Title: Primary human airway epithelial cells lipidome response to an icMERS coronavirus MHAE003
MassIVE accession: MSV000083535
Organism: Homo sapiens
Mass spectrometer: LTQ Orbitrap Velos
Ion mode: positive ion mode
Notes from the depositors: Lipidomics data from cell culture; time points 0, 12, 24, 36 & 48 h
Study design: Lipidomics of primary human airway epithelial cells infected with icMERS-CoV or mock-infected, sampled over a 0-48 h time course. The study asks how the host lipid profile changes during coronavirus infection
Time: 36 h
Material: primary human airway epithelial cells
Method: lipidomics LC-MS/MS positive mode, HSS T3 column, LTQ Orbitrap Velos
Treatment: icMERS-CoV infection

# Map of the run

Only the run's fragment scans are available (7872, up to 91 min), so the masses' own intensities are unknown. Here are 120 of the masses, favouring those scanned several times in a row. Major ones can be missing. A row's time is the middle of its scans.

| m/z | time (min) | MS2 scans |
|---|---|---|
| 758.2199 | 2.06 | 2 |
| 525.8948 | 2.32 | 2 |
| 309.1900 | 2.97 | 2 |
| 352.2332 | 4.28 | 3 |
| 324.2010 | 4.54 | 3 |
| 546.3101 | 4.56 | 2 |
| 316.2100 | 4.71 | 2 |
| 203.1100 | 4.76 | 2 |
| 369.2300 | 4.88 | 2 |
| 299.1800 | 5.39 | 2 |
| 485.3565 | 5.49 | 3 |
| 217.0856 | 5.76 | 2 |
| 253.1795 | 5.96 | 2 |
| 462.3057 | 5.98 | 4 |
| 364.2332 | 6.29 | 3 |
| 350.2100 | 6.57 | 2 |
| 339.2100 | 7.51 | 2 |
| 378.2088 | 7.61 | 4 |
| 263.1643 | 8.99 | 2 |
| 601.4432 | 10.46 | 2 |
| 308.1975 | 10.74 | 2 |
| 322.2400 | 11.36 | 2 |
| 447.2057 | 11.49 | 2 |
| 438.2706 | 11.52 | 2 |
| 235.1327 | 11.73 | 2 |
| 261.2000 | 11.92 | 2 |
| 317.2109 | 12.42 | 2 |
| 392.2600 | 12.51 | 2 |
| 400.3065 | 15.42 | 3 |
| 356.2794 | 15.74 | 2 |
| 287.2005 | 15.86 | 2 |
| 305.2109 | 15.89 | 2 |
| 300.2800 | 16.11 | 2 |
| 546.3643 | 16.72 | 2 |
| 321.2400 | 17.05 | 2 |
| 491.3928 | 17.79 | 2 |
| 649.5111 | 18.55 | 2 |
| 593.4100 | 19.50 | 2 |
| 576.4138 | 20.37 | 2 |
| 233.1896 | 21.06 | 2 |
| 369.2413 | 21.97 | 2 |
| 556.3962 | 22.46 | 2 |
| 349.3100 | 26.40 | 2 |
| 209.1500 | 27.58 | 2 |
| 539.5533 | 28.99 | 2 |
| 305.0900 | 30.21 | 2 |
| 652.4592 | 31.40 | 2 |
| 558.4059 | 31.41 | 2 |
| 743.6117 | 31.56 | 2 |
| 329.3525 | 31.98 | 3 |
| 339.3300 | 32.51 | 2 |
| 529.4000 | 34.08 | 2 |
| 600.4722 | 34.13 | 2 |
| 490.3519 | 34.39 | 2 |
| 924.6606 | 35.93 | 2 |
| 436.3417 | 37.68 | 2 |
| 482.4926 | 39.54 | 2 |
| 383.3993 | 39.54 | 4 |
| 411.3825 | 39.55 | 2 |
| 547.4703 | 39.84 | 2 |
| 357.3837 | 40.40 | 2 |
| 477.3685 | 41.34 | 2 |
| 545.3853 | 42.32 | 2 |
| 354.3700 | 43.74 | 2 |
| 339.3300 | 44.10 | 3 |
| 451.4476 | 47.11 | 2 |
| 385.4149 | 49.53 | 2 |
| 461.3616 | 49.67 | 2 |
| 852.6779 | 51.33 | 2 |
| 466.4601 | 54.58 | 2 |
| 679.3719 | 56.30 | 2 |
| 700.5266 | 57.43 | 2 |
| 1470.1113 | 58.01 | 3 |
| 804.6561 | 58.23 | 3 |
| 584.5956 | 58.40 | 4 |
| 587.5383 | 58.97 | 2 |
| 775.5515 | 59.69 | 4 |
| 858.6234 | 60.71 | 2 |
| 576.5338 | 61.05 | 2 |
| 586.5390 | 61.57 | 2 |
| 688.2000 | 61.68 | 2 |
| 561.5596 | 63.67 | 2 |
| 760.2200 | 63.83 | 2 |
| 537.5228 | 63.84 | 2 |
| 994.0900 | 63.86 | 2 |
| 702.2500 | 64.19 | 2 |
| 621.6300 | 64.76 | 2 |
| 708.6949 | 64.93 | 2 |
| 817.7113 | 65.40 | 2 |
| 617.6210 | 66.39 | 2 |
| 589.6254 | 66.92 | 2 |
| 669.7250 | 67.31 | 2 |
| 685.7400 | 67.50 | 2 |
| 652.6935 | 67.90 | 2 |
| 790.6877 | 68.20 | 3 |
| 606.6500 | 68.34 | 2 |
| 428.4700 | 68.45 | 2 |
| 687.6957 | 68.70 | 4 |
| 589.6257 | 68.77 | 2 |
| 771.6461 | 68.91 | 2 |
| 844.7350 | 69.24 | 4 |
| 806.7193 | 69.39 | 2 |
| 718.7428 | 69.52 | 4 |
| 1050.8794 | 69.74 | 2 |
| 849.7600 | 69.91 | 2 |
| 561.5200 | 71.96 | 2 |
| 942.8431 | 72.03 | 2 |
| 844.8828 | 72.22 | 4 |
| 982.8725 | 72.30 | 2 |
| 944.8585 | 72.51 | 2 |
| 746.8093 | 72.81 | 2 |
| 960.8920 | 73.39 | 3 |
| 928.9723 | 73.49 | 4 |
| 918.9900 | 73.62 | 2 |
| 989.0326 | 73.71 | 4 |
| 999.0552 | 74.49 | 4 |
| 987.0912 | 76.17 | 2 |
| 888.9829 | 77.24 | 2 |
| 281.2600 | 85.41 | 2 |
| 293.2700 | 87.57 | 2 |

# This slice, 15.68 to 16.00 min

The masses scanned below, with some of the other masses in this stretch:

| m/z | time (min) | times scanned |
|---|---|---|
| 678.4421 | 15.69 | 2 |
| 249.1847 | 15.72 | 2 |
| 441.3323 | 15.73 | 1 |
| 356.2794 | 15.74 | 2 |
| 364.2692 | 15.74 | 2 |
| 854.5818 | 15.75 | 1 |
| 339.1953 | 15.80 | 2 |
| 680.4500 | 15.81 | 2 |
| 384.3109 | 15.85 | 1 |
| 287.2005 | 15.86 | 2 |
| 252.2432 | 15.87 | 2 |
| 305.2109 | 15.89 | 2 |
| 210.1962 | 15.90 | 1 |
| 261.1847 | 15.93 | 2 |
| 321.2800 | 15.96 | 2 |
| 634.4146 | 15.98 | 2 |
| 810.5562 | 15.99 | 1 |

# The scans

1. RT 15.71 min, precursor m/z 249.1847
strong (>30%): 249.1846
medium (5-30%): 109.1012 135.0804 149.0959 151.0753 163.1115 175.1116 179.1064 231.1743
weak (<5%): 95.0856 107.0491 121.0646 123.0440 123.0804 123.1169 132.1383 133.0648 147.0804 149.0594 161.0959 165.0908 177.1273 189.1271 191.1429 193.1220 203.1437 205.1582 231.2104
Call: Ion C16H25O2+, likely [M+H]+ of C16H24O2; structure open.
Peak formulas, by exact mass: 249.1846 C16H25O2+ (precursor); 231.1743 C16H23O+ (H2O lost); 205.1582 C14H21O+ (C2H4O lost); 203.1437 C14H19O+ (C2H6O lost); 193.1220 C12H17O2+ (C4H8 lost); 191.1429 C13H19O+ (C3H6O lost); 189.1271 C13H17O+ (C3H8O lost); 179.1064 C11H15O2+ (C5H10 lost); 177.1273 C12H17O+ (C4H8O lost); 175.1116 C12H15O+ (C4H10O lost); 165.0908 C10H13O2+ (C6H12 lost); 163.1115 C11H15O+ (C5H10O lost); 161.0959 C11H13O+ (C5H12O lost); 151.0753 C9H11O2+ (C7H14 lost); 149.0959 C10H13O+; 149.0594 C9H9O2+; 147.0804 C10H11O+; 135.0804 C9H11O+; 133.0648 C9H9O+; 123.1169 C9H15+; 123.0804 C8H11O+; 121.0646 C8H9O+; 109.1012 C8H13+; 107.0491 C7H7O+; 95.0856 C7H11+

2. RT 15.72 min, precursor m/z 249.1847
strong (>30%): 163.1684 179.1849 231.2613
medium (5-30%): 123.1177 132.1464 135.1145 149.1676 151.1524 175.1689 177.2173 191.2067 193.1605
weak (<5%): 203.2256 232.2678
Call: Composition C16H25O2+; not identified further. This scan alone may not settle the call. Some main peaks are unassigned, so the spectrum may be mixed.

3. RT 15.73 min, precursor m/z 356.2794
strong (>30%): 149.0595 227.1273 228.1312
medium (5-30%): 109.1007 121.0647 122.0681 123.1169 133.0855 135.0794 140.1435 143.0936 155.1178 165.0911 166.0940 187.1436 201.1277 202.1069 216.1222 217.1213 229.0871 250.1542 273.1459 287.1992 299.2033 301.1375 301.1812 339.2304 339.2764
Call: Tentative composition C20H38NO4+. This scan alone may not settle the call.
Peak formulas, by exact mass: 227.1273 C12H19O4+; 216.1222 C10H18NO4+; 202.1069 C9H16NO4+; 165.0911 C10H13O2+; 149.0595 C9H9O2+; 135.0794 C9H11O+; 123.1169 C9H15+; 121.0647 C8H9O+; 109.1007 C8H13+

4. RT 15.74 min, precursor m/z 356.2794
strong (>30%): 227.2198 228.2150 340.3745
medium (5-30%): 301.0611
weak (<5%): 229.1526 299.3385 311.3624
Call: Tentative composition C20H38NO4+. This scan alone may not settle the call.

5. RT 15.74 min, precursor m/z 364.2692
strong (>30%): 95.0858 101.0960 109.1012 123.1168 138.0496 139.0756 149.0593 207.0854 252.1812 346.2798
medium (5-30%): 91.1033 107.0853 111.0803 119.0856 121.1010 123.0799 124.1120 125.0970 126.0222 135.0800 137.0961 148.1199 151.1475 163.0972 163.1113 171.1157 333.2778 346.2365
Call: Ranked ion formulas (unconfirmed): C18H38NO6+ 0.57. Assuming C18H38NO6+: assigned product ions: 252.1812 C11H26NO5+, 207.0854 C8H15O6+, 171.1157 C13H15+, 163.1113 C11H15O+, 163.0972 C7H15O4+, 151.1475 C11H19+, 149.0593 C9H9O2+, 139.0756 C8H11O2+, 137.0961 C9H13O+, 135.0800 C9H11O+, 125.0970 C8H13O+, 123.1168 C9H15+, 123.0799 C8H11O+, 121.1010 C9H13+, 119.0856 C9H11+, 111.0803 C7H11O+, 109.1012 C8H13+, 107.0853 C8H11+, 101.0960 C6H13O+, 95.0858 C7H11+.

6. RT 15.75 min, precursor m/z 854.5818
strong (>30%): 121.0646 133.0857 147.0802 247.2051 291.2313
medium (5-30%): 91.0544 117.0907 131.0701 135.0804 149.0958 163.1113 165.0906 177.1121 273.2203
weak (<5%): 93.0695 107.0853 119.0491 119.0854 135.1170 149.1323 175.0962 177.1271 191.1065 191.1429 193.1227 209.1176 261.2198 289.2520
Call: Tentatively CCCCCCCCCc1ccc(OCCOCCOCCOCCOCCOCCOCCOCCOCCOCCOCCOCCOCCOCCO)cc1 or a related isomer (C43H80O15, [M+NH4]+).
Chance of each structure for C43H80O15 [M+NH4]+: CCCCCCCCCc1ccc(OCCOCCOCCOCCOCCOCCOCCOCCOCCOCCOCCOCCOCCOCCO)cc1 0.23; CCC(C)CCC(CC)c1ccc(OCCOCCOCCOCCOCCOCCOCCOCCOCCOCCOCCOCCOCCOCCO)cc1 0.04; CCCCCCC(C)(C)c1ccc(OCCOCCOCCOCCOCCOCCOCCOCCOCCOCCOCCOCCOCCOCCO)cc1 0.03; not listed 0.70
Peak formulas, by exact mass: 291.2313 C19H31O2+; 273.2203 C19H29O+; 247.2051 C17H27O+; 193.1227 C12H17O2+; 177.1121 C8H17O4+; 175.0962 C8H15O4+; 165.0906 C10H13O2+; 163.1113 C11H15O+; 149.0958 C10H13O+; 147.0802 C10H11O+; 135.0804 C9H11O+; 133.0857 C6H13O3+; 131.0701 C6H11O3+; 121.0646 C8H9O+; 117.0907 C6H13O2+; 91.0544 C7H7+

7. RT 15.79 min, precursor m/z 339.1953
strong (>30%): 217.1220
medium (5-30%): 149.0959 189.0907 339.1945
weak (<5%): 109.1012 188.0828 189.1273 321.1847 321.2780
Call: Composition C22H27O3+; not identified further.
Peak formulas, by exact mass: 339.1945 C22H27O3+ (precursor); 321.1847 C22H25O2+ (H2O lost); 217.1220 C14H17O2+; 189.0907 C12H13O2+; 149.0959 C10H13O+

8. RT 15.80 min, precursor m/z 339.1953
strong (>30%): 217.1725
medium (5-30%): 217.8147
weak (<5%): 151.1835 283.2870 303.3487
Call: Composition C22H27O3+; not identified further. This scan alone may not settle the call. Some main peaks are unassigned, so the spectrum may be mixed.

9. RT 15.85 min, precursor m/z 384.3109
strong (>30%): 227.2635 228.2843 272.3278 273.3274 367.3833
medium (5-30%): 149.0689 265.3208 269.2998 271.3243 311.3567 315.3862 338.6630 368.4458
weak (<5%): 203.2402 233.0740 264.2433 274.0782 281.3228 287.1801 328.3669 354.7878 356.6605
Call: Tentative composition C22H42NO4+. This scan alone may not settle the call. Some main peaks are unassigned, so the spectrum may be mixed.

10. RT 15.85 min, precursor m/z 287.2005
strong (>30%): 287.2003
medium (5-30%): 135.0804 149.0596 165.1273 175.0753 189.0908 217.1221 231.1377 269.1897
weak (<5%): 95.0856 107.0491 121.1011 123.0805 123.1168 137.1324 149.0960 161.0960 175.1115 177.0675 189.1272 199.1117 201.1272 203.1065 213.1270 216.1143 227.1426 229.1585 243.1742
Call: Composition C19H27O2+; not identified further.
Peak formulas, by exact mass: 287.2003 C19H27O2+ (precursor); 269.1897 C19H25O+ (H2O lost); 243.1742 C17H23O+ (C2H4O lost); 231.1377 C15H19O2+ (C4H8 lost); 229.1585 C16H21O+ (C3H6O lost); 227.1426 C16H19O+ (C3H8O lost); 217.1221 C14H17O2+ (C5H10 lost); 216.1143 C14H16O2+•; 213.1270 C15H17O+ (C4H10O lost); 203.1065 C13H15O2+ (C6H12 lost); 201.1272 C14H17O+ (C5H10O lost); 199.1117 C14H15O+ (C5H12O lost); 189.1272 C13H17O+ (C6H10O lost); 189.0908 C12H13O2+ (C7H14 lost); 175.1115 C12H15O+; 175.0753 C11H11O2+; 165.1273 C11H17O+; 161.0960 C11H13O+; 149.0960 C10H13O+; 149.0596 C9H9O2+; 137.1324 C10H17+; 135.0804 C9H11O+; 123.1168 C9H15+; 123.0805 C8H11O+; 121.1011 C9H13+; 107.0491 C7H7O+; 95.0856 C7H11+

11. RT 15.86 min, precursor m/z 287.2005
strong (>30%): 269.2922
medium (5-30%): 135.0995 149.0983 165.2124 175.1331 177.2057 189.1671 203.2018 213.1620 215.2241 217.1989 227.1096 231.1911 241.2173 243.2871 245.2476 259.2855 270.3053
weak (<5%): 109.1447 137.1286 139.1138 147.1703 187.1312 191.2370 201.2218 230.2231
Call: Composition C19H27O2+; not identified further. This scan alone may not settle the call. Some main peaks are unassigned, so the spectrum may be mixed.

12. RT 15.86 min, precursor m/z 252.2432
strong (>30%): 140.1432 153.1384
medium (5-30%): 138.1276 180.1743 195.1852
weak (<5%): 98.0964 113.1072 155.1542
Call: Ion C15H30N3+, likely [M+H]+ of C15H29N3; structure open.
Peak formulas, by exact mass: 195.1852 C12H23N2+ (C3H7N lost); 180.1743 C12H22N+ (C3H8N2 lost); 155.1542 C9H19N2+ (C6H11N lost); 153.1384 C9H17N2+ (C6H13N lost); 140.1432 C9H18N+; 138.1276 C9H16N+; 98.0964 C6H12N+

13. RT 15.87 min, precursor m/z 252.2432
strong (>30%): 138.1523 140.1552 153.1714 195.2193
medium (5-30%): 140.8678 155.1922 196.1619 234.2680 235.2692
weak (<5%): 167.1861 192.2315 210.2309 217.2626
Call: Composition C15H30N3+; not identified further. This scan alone may not settle the call. Some main peaks are unassigned, so the spectrum may be mixed.

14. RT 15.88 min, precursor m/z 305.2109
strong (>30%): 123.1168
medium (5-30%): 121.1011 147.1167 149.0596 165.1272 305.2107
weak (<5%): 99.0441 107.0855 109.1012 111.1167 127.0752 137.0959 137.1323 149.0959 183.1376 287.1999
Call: Composition C19H29O3+; not identified further.
Peak formulas, by exact mass: 305.2107 C19H29O3+ (precursor); 165.1272 C11H17O+; 149.0596 C9H9O2+; 147.1167 C11H15+; 137.1323 C10H17+; 127.0752 C7H11O2+; 123.1168 C9H15+; 121.1011 C9H13+; 99.0441 C5H7O2+

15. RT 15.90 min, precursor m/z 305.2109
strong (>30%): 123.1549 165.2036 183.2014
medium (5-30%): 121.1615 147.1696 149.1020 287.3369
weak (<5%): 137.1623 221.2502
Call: Composition C19H29O3+; not identified further. This scan alone may not settle the call. Some main peaks are unassigned, so the spectrum may be mixed.

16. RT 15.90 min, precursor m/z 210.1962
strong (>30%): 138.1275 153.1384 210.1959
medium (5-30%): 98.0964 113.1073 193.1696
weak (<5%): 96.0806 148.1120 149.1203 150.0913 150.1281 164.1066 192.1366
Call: Ion C12H24N3+, likely [M+H]+ of C12H23N3; structure open.
Peak formulas, by exact mass: 210.1959 C12H24N3+ (precursor); 193.1696 C12H21N2+ (NH3 lost); 153.1384 C9H17N2+ (C3H7N lost); 138.1275 C9H16N+ (C3H8N2 lost); 113.1073 C6H13N2+ (C6H11N lost); 98.0964 C6H12N+; 96.0806 C6H10N+

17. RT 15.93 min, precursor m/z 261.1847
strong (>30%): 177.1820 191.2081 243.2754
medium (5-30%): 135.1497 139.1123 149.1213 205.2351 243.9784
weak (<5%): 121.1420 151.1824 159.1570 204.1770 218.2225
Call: Composition C17H25O2+; not identified further. This scan alone may not settle the call. Some main peaks are unassigned, so the spectrum may be mixed.

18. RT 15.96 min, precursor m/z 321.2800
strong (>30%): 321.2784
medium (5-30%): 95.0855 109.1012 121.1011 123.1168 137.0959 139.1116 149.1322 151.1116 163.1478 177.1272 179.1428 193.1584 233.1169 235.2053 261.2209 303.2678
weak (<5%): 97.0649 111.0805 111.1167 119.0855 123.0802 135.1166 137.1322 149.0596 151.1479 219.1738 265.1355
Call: Ion C21H37O2+, likely [M+H]+ of C21H36O2; structure open.
Peak formulas, by exact mass: 321.2784 C21H37O2+ (precursor); 303.2678 C21H35O+ (H2O lost); 261.2209 C18H29O+ (C3H8O lost); 235.2053 C16H27O+ (C5H10O lost); 219.1738 C15H23O+; 193.1584 C13H21O+; 179.1428 C12H19O+; 177.1272 C12H17O+; 163.1478 C12H19+; 151.1479 C11H19+; 151.1116 C10H15O+; 149.1322 C11H17+; 139.1116 C9H15O+; 137.1322 C10H17+; 137.0959 C9H13O+; 135.1166 C10H15+; 123.1168 C9H15+; 123.0802 C8H11O+; 121.1011 C9H13+; 119.0855 C9H11+; 111.1167 C8H15+; 111.0805 C7H11O+; 109.1012 C8H13+; 97.0649 C6H9O+; 95.0855 C7H11+

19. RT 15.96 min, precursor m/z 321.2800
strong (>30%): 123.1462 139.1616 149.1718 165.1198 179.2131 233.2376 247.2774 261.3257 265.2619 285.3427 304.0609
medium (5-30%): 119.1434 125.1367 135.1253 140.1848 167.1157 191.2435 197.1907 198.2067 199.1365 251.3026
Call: Composition C21H37O2+; not identified further. This scan alone may not settle the call. Some main peaks are unassigned, so the spectrum may be mixed.

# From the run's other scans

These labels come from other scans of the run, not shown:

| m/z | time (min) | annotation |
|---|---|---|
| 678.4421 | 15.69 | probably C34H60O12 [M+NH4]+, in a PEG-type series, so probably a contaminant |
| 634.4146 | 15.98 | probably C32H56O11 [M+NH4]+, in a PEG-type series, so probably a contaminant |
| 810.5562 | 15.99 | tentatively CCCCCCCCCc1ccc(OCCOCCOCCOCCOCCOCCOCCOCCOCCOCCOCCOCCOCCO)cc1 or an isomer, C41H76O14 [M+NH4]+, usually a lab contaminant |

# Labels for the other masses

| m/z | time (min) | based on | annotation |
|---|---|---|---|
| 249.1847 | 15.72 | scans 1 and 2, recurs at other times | probably C16H24O2 [M+H]+ (perhaps background, or a peak's tail) |
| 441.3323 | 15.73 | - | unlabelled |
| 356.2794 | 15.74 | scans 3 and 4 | tentatively C20H38NO4+ |
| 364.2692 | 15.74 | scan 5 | unlabelled |
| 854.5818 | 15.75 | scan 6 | tentatively CCCCCCCCCc1ccc(OCCOCCOCCOCCOCCOCCOCCOCCOCCOCCOCCOCCOCCOCCO)cc1 or an isomer, C43H80O15 [M+NH4]+, usually a lab contaminant |
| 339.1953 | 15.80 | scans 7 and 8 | C22H27O3+ |
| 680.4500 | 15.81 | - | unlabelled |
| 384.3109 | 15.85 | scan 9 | tentatively C22H42NO4+ (the spectrum may be mixed) |
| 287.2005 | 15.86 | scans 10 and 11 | C19H27O2+ |
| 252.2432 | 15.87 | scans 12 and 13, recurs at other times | probably C15H29N3 [M+H]+ (perhaps background, or a peak's tail) |
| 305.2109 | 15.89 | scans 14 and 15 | C19H29O3+ |
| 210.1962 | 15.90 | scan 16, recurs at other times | probably C12H23N3 [M+H]+ (perhaps background, or a peak's tail) |
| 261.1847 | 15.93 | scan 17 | probably C17H25O2+ (the spectrum may be mixed) |
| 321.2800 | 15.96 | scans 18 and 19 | probably C21H36O2 [M+H]+ |